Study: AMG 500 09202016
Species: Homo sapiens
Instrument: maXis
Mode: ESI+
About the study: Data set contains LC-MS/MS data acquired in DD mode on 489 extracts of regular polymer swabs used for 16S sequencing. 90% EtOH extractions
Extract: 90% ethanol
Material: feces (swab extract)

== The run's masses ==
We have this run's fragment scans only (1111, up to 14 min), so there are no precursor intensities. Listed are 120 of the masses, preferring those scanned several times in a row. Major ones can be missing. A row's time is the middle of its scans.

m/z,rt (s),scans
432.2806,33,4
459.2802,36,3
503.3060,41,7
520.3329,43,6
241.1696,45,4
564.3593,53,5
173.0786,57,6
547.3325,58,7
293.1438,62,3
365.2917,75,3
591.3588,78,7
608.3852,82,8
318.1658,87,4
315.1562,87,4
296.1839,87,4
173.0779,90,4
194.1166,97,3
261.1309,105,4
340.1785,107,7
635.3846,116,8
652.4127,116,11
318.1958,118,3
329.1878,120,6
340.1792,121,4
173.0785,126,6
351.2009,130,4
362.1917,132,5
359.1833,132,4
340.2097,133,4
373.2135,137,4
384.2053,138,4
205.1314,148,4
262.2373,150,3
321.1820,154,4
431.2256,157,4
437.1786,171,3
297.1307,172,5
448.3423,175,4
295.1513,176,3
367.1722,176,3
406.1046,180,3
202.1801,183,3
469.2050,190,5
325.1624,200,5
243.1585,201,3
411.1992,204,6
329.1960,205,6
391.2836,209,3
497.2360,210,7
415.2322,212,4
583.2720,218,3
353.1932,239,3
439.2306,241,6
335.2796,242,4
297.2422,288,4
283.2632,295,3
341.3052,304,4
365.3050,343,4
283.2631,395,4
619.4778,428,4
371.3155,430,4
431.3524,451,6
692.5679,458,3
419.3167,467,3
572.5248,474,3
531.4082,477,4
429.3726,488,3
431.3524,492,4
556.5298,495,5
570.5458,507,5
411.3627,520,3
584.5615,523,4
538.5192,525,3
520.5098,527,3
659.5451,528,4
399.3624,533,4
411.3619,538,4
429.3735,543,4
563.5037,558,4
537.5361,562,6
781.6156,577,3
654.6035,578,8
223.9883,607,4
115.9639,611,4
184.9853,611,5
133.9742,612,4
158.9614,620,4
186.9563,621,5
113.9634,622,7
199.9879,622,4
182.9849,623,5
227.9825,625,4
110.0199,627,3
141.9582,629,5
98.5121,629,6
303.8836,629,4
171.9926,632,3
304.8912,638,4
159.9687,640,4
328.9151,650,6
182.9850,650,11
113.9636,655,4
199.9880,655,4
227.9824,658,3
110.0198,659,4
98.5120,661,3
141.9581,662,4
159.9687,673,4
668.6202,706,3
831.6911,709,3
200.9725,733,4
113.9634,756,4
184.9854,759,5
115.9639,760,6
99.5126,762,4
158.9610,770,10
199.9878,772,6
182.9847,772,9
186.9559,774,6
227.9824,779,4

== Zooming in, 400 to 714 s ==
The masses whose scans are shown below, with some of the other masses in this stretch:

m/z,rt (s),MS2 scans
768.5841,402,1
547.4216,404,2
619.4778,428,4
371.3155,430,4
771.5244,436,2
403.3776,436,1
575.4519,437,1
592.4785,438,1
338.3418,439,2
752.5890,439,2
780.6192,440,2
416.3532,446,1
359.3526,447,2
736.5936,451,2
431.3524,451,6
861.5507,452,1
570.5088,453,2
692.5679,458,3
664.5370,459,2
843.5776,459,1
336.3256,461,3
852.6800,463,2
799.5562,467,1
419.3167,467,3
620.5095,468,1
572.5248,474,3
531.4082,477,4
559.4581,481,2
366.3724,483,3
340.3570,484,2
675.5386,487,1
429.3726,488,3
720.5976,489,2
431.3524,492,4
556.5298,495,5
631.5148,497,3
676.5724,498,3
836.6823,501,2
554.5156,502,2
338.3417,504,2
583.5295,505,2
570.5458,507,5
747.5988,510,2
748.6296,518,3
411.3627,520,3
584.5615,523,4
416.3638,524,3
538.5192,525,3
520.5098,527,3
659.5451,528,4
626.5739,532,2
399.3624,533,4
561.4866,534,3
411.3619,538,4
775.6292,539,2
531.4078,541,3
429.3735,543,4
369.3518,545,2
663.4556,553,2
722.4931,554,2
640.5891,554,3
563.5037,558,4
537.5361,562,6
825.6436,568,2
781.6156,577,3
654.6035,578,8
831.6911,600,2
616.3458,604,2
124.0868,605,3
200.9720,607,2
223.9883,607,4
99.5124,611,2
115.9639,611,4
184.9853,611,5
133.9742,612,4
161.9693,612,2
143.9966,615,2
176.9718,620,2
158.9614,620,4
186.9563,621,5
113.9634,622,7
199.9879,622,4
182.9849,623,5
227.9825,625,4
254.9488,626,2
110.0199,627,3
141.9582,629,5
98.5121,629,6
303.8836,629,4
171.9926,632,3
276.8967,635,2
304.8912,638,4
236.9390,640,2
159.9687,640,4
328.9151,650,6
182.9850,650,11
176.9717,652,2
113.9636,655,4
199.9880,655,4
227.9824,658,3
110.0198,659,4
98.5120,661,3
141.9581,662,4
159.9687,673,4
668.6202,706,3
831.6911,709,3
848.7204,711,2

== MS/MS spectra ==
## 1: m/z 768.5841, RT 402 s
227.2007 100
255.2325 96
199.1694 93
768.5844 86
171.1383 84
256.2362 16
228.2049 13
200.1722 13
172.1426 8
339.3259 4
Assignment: Likely formula C40H78O12 ([M+NH4]+, ion C40H82NO12+). Confidence 0.98.
Chance of each structure for C40H78O12 [M+NH4]+:
0.44 CCCCCCCCCCCC(=O)OCCOCCOCCOCCOCCOCCOCCOCCOCCOC(=O)CCCCCCCCC
0.08 CCCCCCCCCCCCCC(=O)OCCOCCOCCOCCOCCOCCOCCOCCOCCOC(=O)CCCCCCC (in silico)
0.48 other
Annotated peaks:
768.5844 C40H82NO12+ (precursor)
255.2325 C16H31O2+
227.2007 C14H27O2+
199.1694 C12H23O2+
171.1383 C10H19O2+

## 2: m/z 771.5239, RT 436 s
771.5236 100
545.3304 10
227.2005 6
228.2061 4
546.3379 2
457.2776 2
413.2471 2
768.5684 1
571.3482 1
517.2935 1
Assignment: Tentative composition C40H76NaO12+. Confidence 0.69.
Annotated peaks:
771.5236 C40H76NaO12+ (precursor)
413.2471 C29H33O2+
227.2005 C14H27O2+

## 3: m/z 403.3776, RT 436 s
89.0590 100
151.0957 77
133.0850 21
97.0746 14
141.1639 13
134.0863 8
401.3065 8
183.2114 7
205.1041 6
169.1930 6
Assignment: [M+H]+ of C24H50O4; a weak lead is 2-[2-(2-octadecoxyethoxy)ethoxy]ethanol, CCCCCCCCCCCCCCCCCCOCCOCCOCCO or something close to it. Confidence 0.55.
Annotated peaks:
151.0957 C6H15O4+
141.1639 C10H21+

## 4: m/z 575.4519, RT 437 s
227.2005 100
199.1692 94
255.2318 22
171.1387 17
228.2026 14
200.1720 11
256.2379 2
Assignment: Likely CCCCCCCCCCCC(=O)OCCOCCOCCOCCOCCOC(=O)CCCCCCCCC or a close isomer (C32H62O8, [M+H]+). Confidence 0.71.
Annotated peaks:
255.2318 C16H31O2+
227.2005 C14H27O2+
199.1692 C12H23O2+

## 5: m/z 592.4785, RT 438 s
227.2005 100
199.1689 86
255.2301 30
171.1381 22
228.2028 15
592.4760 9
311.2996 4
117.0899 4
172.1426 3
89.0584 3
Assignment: Comes out with scan 4, and the two masses fit one molecule, C32H62O8, as [M+H]+ there and [M+NH4]+ here. So this ion is probably C32H66NO8+.
Chance of each structure for C32H62O8 [M+NH4]+:
0.16 CCCCCCCCCCCCCC(=O)OCCOCCOCCOCCOCCOC(=O)CCCCCCC (in silico)
0.03 CCCCCCCCCCCC(=O)OCCOCCOCCOCCOCCOC(=O)CCCCCCCCC
0.81 other
Annotated peaks:
592.4760 C32H66NO8+ (precursor)
227.2005 C14H27O2+
199.1689 C12H23O2+
171.1381 C10H19O2+
117.0899 C6H13O2+

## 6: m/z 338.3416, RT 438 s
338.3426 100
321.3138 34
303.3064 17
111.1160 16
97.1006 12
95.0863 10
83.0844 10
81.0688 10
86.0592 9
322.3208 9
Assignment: Probably FA 22:1 amide, C22H43NO, as [M+H]+. A better scan would help confirm this. Confidence 0.81.
Annotated peaks:
338.3426 C22H44NO+ (precursor)
321.3138 C22H41O+ (NH3 lost)
111.1160 C8H15+
97.1006 C7H13+
95.0863 C7H11+
86.0592 C4H8NO+
83.0844 C6H11+
81.0688 C6H9+

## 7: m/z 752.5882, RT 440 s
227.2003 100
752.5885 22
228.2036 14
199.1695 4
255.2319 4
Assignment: Likely CCCCCCCCCCCC(=O)OCCOCCOCCOCCOCCOCCOCCOCCOC(=O)CCCCCCCCCCC or a close isomer (C40H78O11, [M+NH4]+). Confidence 0.79.
Annotated peaks:
752.5885 C40H82NO11+ (precursor)
227.2003 C14H27O2+

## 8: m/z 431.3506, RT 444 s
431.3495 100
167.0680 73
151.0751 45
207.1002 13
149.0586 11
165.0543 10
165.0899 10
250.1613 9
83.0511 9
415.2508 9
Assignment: Ion formula C28H47O3+; adduct and structure open. A better scan would help confirm this.

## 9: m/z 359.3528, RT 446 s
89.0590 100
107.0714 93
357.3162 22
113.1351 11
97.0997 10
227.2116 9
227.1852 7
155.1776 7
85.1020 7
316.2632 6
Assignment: Tentative composition C22H47O3+. A better scan would help confirm this.

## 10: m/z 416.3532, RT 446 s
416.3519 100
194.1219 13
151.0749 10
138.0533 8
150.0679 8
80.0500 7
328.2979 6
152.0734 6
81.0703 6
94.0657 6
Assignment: By mass alone: 81.0703 C6H9+, 80.0500 C5H6N+. No formula scored well. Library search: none.

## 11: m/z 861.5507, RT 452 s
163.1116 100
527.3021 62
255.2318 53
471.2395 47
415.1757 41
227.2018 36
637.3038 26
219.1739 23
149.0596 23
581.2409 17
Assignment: By mass alone: 163.1116 C11H15O+. No formula scored well. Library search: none.

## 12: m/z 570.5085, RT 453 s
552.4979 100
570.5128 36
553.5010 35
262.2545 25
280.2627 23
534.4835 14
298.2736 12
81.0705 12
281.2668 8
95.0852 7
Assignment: Likely formula C34H67NO5 ([M+H]+, ion C34H68NO5+). Confidence 0.96.
Annotated peaks:
570.5128 C34H68NO5+ (precursor)
552.4979 C34H66NO4+ (H2O lost)
298.2736 C18H36NO2+
280.2627 C18H34NO+
95.0852 C7H11+
81.0705 C6H9+

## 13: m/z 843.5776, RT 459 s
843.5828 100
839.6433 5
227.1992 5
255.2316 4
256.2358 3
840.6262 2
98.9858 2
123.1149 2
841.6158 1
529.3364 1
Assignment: No formula scored well. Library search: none.

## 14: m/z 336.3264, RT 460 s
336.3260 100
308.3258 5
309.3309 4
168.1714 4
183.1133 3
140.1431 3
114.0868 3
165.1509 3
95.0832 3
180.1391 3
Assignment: Tentative composition C22H42NO+. May be an in-source fragment.

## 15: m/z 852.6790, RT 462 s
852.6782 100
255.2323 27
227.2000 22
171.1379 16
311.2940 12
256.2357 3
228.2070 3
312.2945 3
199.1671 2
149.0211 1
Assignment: Likely formula C46H90O12 ([M+NH4]+, ion C46H94NO12+). Confidence 0.87. Class: Glycerolipids. A better scan would help confirm this.
Chance of each structure for C46H90O12 [M+NH4]+:
0.39 CCCCCCCCCCCCCCCC(=O)OCCOCCOCCOCCOCCOCCOCCOCCOCCOC(=O)CCCCCCCCCCC
0.05 CCCCCCCCCCCCCC(=O)OCCOCCOCCOCCOCCOCCOCCOCCOCCOC(=O)CCCCCCCCCCCCC (in silico)
0.56 other
Annotated peaks:
852.6782 C46H94NO12+ (precursor)
311.2940 C20H39O2+
255.2323 C16H31O2+
227.2000 C14H27O2+
171.1379 C10H19O2+

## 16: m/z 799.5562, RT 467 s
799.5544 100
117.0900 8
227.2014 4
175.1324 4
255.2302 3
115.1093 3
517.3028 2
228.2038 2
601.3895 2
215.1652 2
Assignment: No formula scored well. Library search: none.

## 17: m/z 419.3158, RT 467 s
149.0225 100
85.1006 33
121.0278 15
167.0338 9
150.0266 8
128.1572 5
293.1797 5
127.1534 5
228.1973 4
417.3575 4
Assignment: Likely formula C26H42O4 ([M+H]+, ion C26H43O4+). Confidence 0.90.
Chance of each structure for C26H42O4 [M+H]+:
0.08 Diisononyl phthalate, CC(C)CCCCCCOC(=O)c1ccccc1C(=O)OCCCCCCC(C)C
0.07 Octyl decyl phthalate, CCCCCCCCCCOC(=O)c1ccccc1C(=O)OCCCCCCCC
0.05 Dinonyl phthalate, CCCCCCCCCOC(=O)c1ccccc1C(=O)OCCCCCCCCC
0.80 other
Annotated peaks:
167.0338 C8H7O4+
149.0225 C8H5O3+
121.0278 C7H5O2+
85.1006 C6H13+

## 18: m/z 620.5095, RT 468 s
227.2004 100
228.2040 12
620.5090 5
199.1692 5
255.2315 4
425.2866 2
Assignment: [M+NH4]+ of C34H66O8; a weak lead is CCCCCCCCCCCC(=O)OCCOCCOCCOCCOCCOC(=O)CCCCCCCCCCC or something close to it. Confidence 0.57. Class: Fatty Acyls.
Annotated peaks:
620.5090 C34H70NO8+ (precursor)
227.2004 C14H27O2+
199.1692 C12H23O2+

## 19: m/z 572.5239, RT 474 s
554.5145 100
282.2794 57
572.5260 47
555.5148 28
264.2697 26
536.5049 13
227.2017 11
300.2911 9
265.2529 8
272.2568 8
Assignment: Likely formula C34H69NO5 ([M+H]+, ion C34H70NO5+). Confidence 0.95.
Annotated peaks:
572.5260 C34H70NO5+ (precursor)
554.5145 C34H68NO4+ (H2O lost)
536.5049 C34H66NO3+ (2 H2O lost)
282.2794 C18H36NO+
272.2568 C16H34NO2+
265.2529 C18H33O+

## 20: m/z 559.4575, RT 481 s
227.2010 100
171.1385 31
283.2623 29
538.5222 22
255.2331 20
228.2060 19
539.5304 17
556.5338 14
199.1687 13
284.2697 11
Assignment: [M+H]+ of C32H62O7; a weak lead is CCCCCCCCCCCC(=O)OCCOCCOCCOCCOC(=O)CCCCCCCCCCC or something close to it. A better scan would help confirm this. Confidence 0.62.
Annotated peaks:
283.2623 C18H35O2+
227.2010 C14H27O2+
199.1687 C12H23O2+
171.1385 C10H19O2+

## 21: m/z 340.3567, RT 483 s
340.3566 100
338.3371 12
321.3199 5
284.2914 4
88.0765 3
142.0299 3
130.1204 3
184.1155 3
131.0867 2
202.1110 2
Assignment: Tentative composition C22H46NO+. A better scan would help confirm this.

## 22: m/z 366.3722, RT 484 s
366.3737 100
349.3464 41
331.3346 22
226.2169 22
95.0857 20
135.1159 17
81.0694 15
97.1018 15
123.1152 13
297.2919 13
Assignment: A weak lead: FA 24:1 amide, C24H47NO, [M+H]+. Confidence 0.65.
Annotated peaks:
366.3737 C24H48NO+ (precursor)
349.3464 C24H45O+ (NH3 lost)
331.3346 C24H43+ (H2O + NH3 lost)
226.2169 C14H28NO+
135.1159 C10H15+
97.1018 C7H13+
95.0857 C7H11+
81.0694 C6H9+

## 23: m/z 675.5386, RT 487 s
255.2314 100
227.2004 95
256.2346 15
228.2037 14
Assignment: Tentative composition C38H75O9+. Another ion of the same compound would help confirm this. Confidence 0.52.
Annotated peaks:
255.2314 C16H31O2+
227.2004 C14H27O2+

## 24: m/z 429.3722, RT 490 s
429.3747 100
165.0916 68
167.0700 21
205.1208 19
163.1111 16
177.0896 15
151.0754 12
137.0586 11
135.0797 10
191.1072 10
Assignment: By mass alone: 151.0754 C9H11O2+. No formula scored well. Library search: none.

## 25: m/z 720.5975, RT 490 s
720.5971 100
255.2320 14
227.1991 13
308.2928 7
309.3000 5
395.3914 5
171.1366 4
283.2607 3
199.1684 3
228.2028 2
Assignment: Tentative composition C40H82NO9+.

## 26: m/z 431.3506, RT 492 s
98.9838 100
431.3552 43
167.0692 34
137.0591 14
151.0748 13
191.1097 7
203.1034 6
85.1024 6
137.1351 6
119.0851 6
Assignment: Tentative composition C28H47O3+. A better scan would help confirm this.

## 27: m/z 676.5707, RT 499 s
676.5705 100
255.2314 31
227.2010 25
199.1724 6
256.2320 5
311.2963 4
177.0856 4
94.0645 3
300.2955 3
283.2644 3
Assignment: Tentative composition C38H78NO8+. A better scan would help confirm this. Confidence 0.74.
Annotated peaks:
676.5705 C38H78NO8+ (precursor)
255.2314 C16H31O2+
227.2010 C14H27O2+
94.0645 C6H8N+

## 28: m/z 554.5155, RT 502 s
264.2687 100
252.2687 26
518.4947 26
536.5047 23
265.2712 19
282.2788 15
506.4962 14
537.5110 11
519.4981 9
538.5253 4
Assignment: Likely formula C34H67NO4 ([M+H]+, ion C34H68NO4+). Confidence 0.97.
Annotated peaks:
536.5047 C34H66NO3+ (H2O lost)
282.2788 C18H36NO+
264.2687 C18H34N+
252.2687 C17H34N+

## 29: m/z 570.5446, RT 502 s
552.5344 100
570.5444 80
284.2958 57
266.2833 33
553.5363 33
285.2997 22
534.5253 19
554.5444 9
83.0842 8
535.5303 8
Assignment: Tentative composition C35H72NO4+. A better scan would help confirm this. Confidence 0.88.
Annotated peaks:
570.5444 C35H72NO4+ (precursor)
552.5344 C35H70NO3+ (H2O lost)
534.5253 C35H68NO2+ (2 H2O lost)
266.2833 C18H36N+

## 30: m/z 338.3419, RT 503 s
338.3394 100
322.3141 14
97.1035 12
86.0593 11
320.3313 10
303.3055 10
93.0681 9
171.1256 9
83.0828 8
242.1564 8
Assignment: Ion formula C22H44NO+; adduct and structure open.

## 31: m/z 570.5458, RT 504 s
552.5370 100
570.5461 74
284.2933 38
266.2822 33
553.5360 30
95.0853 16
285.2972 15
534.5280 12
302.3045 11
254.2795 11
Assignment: Tentative composition C35H72NO4+. A better scan would help confirm this.

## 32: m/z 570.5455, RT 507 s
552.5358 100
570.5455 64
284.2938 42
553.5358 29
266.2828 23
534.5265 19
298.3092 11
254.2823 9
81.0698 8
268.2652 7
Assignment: Tentative composition C35H72NO4+. A better scan would help confirm this. Confidence 0.88.
Annotated peaks:
570.5455 C35H72NO4+ (precursor)
552.5358 C35H70NO3+ (H2O lost)
298.3092 C19H40NO+
284.2938 C18H38NO+
266.2828 C18H36N+
81.0698 C6H9+

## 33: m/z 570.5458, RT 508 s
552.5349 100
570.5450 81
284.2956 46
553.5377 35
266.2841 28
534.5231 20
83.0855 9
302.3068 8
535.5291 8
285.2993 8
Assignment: A weak lead: Cer 35:0;O3, C35H71NO4, [M+H]+. Confidence 0.52.
Annotated peaks:
570.5450 C35H72NO4+ (precursor)
552.5349 C35H70NO3+ (H2O lost)
534.5231 C35H68NO2+ (2 H2O lost)
266.2841 C18H36N+
83.0855 C6H11+

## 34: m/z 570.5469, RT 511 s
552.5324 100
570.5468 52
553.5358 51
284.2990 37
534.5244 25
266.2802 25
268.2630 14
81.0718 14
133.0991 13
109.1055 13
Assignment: Tentative composition C35H72NO4+. A better scan would help confirm this.

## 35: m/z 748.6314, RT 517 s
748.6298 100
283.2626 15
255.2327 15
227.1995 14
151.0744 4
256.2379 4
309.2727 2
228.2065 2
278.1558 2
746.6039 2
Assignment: No formula scored well. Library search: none.

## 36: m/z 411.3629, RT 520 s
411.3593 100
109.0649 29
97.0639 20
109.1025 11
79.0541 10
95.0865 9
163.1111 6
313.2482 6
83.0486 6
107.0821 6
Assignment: Tentative composition C29H47O+.

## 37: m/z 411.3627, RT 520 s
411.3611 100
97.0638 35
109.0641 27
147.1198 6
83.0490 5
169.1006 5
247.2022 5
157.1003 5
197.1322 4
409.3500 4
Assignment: Tentative composition C29H47O+. A better scan would help confirm this. Confidence 0.81.
Chance of each structure for C29H46O [M+H]+:
0.10 Stigmasta-4,22-dien-3-one, CCC(C=CC(C)C1CCC2C3CCC4=CC(=O)CCC4(C)C3CCC12C)C(C)C
0.05 C=C(CCC(C)C1CCC2C3CCC4=CC(=O)CCC4(C)C3CCC12C)C(C)(C)C
0.05 CC(C)=C(C)CCC(C)C1CCC2C3C(C)CC4=CC(=O)CCC4(C)C3CCC12C
0.04 C=C(C)C(C)(C)CCC(C)C1CCC2C3CCC4=CC(=O)CCC4(C)C3CCC12C
0.76 other
Annotated peaks:
411.3611 C29H47O+ (precursor)
197.1322 C15H17+
169.1006 C13H13+
157.1003 C12H13+
109.0641 C7H9O+
97.0638 C6H9O+
83.0490 C5H7O+

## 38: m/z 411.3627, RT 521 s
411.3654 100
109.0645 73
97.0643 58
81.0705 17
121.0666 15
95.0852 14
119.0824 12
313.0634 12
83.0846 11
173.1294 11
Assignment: By mass alone: 109.0645 C7H9O+, 95.0852 C7H11+. Ranked ion formulas (unconfirmed): C29H47O+ 0.50. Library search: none.

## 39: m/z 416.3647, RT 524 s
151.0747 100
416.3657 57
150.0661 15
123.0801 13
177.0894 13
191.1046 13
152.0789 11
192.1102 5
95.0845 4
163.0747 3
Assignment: By mass alone: 123.0801 C8H11O+. Ranked ion formulas (unconfirmed): C24H51NO2P+ 0.09. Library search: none.

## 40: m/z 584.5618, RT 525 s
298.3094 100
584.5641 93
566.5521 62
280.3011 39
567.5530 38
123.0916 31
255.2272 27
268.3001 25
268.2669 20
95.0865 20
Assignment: Losses from the precursor: H2O to 566.5521. By mass alone: 123.0916 C7H11N2+. No formula scored well. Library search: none.

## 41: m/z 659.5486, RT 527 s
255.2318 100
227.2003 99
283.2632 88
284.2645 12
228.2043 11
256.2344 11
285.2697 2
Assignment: Likely CCCCCCCCCCCCCCCC(=O)OCCOCCOCCOCCOCCOC(=O)CCCCCCCCCCC or a close isomer (C38H74O8, [M+H]+). Confidence 0.72.
Annotated peaks:
283.2632 C18H35O2+
255.2318 C16H31O2+
227.2003 C14H27O2+

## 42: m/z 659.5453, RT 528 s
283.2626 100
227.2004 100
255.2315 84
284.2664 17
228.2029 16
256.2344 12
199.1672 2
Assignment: Tentative composition C38H75O8+. Another ion of the same compound would help confirm this. Confidence 0.70.
Annotated peaks:
283.2626 C18H35O2+
255.2315 C16H31O2+
227.2004 C14H27O2+

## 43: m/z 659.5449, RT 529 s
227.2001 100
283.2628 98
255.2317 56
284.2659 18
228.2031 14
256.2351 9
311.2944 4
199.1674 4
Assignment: Tentative composition C38H75O8+. Another ion of the same compound would help confirm this. Confidence 0.67.
Annotated peaks:
283.2628 C18H35O2+
255.2317 C16H31O2+
227.2001 C14H27O2+

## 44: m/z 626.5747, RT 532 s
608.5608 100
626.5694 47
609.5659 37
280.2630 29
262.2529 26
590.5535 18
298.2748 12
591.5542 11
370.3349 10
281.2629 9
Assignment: Likely formula C38H75NO5 ([M+H]+, ion C38H76NO5+). Confidence 0.83.
Annotated peaks:
626.5694 C38H76NO5+ (precursor)
608.5608 C38H74NO4+ (H2O lost)
280.2630 C18H34NO+
262.2529 C18H32N+

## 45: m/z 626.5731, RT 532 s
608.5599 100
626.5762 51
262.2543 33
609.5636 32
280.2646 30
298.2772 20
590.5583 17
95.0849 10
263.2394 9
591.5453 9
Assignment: Losses from the precursor: H2O to 608.5599. By mass alone: 95.0849 C7H11+. No formula scored well. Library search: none.

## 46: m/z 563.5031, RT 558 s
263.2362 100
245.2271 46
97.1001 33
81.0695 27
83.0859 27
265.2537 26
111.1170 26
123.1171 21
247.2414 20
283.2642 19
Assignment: Ion formula C36H67O4+; adduct and structure open. Confidence 1.00.
Annotated peaks:
263.2362 C18H31O+
247.2414 C18H31+
123.1171 C9H15+
111.1170 C8H15+
97.1001 C7H13+
83.0859 C6H11+
81.0695 C6H9+

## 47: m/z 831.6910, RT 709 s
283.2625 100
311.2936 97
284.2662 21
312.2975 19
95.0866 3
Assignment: Ion formula C48H95O10+; adduct and structure open. Another ion of the same compound would help confirm this. Confidence 0.90.
Annotated peaks:
311.2936 C20H39O2+
283.2625 C18H35O2+

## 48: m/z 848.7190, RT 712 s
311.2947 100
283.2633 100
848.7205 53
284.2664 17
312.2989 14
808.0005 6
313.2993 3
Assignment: [M+NH4]+ of C48H94O10; a weak lead is CCCCCCCCCCCCCCCCCC(=O)OCCOCCOCCOCCOCCOCCOCCOC(=O)CCCCCCCCCCCCCCC or something close to it. Confidence 0.53.
Chance of each structure for C48H94O10 [M+NH4]+:
0.44 CCCCCCCCCCCCCCCCCC(=O)OCCOCCOCCOCCOCCOCCOCCOC(=O)CCCCCCCCCCCCCCC
0.56 other
Annotated peaks:
848.7205 C48H98NO10+ (precursor)
311.2947 C20H39O2+
283.2633 C18H35O2+

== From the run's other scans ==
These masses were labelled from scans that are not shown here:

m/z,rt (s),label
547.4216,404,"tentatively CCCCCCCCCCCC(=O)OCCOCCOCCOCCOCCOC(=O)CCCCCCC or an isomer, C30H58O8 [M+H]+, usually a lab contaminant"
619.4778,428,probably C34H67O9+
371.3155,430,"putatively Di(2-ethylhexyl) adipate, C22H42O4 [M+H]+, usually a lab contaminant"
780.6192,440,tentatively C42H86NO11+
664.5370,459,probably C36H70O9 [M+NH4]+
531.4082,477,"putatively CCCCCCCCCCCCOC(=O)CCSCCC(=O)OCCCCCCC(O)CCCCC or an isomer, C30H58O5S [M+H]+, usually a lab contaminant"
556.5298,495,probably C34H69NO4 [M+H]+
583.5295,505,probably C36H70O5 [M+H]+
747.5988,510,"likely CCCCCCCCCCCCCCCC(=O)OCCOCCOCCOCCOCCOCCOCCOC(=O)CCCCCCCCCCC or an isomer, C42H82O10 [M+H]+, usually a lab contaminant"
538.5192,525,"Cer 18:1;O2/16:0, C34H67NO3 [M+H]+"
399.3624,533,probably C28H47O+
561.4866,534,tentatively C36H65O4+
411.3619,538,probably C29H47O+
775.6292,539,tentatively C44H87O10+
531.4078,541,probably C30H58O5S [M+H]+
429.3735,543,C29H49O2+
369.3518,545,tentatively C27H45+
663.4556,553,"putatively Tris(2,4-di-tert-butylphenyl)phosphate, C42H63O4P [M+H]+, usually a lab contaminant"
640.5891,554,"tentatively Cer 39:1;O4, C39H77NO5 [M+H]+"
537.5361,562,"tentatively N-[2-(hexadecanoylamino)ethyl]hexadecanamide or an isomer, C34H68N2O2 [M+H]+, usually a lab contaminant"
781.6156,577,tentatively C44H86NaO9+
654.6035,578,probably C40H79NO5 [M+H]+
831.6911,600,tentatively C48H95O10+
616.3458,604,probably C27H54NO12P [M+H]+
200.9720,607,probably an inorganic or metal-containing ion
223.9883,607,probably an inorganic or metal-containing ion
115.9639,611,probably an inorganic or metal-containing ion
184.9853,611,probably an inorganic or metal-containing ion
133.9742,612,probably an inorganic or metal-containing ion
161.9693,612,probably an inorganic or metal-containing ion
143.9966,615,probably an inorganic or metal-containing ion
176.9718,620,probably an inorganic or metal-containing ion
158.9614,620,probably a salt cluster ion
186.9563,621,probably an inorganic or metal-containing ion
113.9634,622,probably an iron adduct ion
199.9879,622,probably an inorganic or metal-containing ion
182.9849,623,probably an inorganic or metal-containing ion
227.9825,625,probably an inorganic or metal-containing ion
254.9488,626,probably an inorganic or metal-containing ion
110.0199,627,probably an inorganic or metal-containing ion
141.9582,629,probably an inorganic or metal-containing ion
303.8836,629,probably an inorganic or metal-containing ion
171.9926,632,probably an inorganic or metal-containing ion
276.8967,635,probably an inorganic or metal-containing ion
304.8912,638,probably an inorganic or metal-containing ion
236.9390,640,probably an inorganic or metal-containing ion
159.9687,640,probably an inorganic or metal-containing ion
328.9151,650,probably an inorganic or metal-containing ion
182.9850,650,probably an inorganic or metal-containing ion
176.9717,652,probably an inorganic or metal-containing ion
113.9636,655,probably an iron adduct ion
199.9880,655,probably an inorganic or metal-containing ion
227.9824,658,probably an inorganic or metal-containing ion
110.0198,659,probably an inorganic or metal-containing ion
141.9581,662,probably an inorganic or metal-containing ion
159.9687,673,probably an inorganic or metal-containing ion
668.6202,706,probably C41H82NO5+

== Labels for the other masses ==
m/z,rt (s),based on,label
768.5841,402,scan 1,probably C40H78O12 [M+NH4]+
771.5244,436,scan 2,tentatively C40H76NaO12+
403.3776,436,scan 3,"tentatively 2-[2-(2-octadecoxyethoxy)ethoxy]ethanol or an isomer, C24H50O4 [M+H]+, usually a lab contaminant"
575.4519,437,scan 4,"likely CCCCCCCCCCCC(=O)OCCOCCOCCOCCOCCOC(=O)CCCCCCCCC or an isomer, C32H62O8 [M+H]+, usually a lab contaminant"
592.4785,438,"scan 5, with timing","probably [M+NH4]+ of the molecule that gives 575.4519 (C32H62O8), usually a lab contaminant"
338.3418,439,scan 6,"likely FA 22:1 amide, C22H43NO [M+H]+, usually a lab contaminant"
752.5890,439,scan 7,"likely CCCCCCCCCCCC(=O)OCCOCCOCCOCCOCCOCCOCCOCCOC(=O)CCCCCCCCCCC or an isomer, C40H78O11 [M+NH4]+, usually a lab contaminant"
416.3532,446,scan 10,unknown
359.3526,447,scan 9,tentatively C22H47O3+
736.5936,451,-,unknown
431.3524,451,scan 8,probably C28H47O3+
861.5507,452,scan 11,unknown
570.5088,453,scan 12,probably C34H67NO5 [M+H]+
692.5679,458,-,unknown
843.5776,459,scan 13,unknown
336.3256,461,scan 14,tentatively C22H42NO+
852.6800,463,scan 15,probably C46H90O12 [M+NH4]+
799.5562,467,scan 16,unknown
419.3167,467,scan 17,probably C26H42O4 [M+H]+
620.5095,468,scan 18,"tentatively CCCCCCCCCCCC(=O)OCCOCCOCCOCCOCCOC(=O)CCCCCCCCCCC or an isomer, C34H66O8 [M+NH4]+, usually a lab contaminant"
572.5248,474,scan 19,probably C34H69NO5 [M+H]+
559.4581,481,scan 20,"tentatively CCCCCCCCCCCC(=O)OCCOCCOCCOCCOC(=O)CCCCCCCCCCC or an isomer, C32H62O7 [M+H]+, usually a lab contaminant"
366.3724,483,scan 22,"tentatively FA 24:1 amide, C24H47NO [M+H]+, usually a lab contaminant"
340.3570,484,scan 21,tentatively C22H46NO+
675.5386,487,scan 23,tentatively C38H75O9+
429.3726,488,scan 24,unknown
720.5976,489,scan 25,tentatively C40H82NO9+
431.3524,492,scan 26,tentatively C28H47O3+
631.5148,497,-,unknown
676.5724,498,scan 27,tentatively C38H78NO8+
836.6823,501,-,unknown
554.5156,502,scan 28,probably C34H67NO4 [M+H]+
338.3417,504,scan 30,probably C22H44NO+
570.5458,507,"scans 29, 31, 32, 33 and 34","tentatively Cer 35:0;O3, C35H71NO4 [M+H]+"
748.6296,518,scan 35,unknown
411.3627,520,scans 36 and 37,tentatively C29H47O+
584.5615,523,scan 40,unknown
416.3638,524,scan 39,unknown
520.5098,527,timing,probably [M+H-H2O]+ of the molecule that gives 538.5192 (Cer 18:1;O2/16:0)
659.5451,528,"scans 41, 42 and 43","likely CCCCCCCCCCCCCCCC(=O)OCCOCCOCCOCCOCCOC(=O)CCCCCCCCCCC or an isomer, C38H74O8 [M+H]+, usually a lab contaminant"
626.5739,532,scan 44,probably C38H75NO5 [M+H]+
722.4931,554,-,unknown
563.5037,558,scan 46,C36H67O4+
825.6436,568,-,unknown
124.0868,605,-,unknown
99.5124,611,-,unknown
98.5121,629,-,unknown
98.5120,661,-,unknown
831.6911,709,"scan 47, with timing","probably [M+H]+ of the molecule that gives 848.7204 (C48H94O10), usually a lab contaminant"
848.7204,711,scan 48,"tentatively CCCCCCCCCCCCCCCCCC(=O)OCCOCCOCCOCCOCCOCCOCCOC(=O)CCCCCCCCCCCCCCC or an isomer, C48H94O10 [M+NH4]+, usually a lab contaminant"

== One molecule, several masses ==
- At 437 s, 2 masses probably come from one molecule, likely CCCCCCCCCCCC(=O)OCCOCCOCCOCCOCCOC(=O)CCCCCCCCC or an isomer (C32H62O8), usually a lab contaminant: 575.4519 [M+H]+ and 592.4785 [M+NH4]+.
- At 525 s, 2 masses probably come from one molecule, Cer 18:1;O2/16:0 (C34H67NO3): 538.5192 [M+H]+ and 520.5098 [M+H-H2O]+.
- At 711 s, 2 masses probably come from one molecule, tentatively CCCCCCCCCCCCCCCCCC(=O)OCCOCCOCCOCCOCCOCCOCCOC(=O)CCCCCCCCCCCCCCC or an isomer (C48H94O10), usually a lab contaminant: 848.7204 [M+NH4]+ and 831.6911 [M+H]+.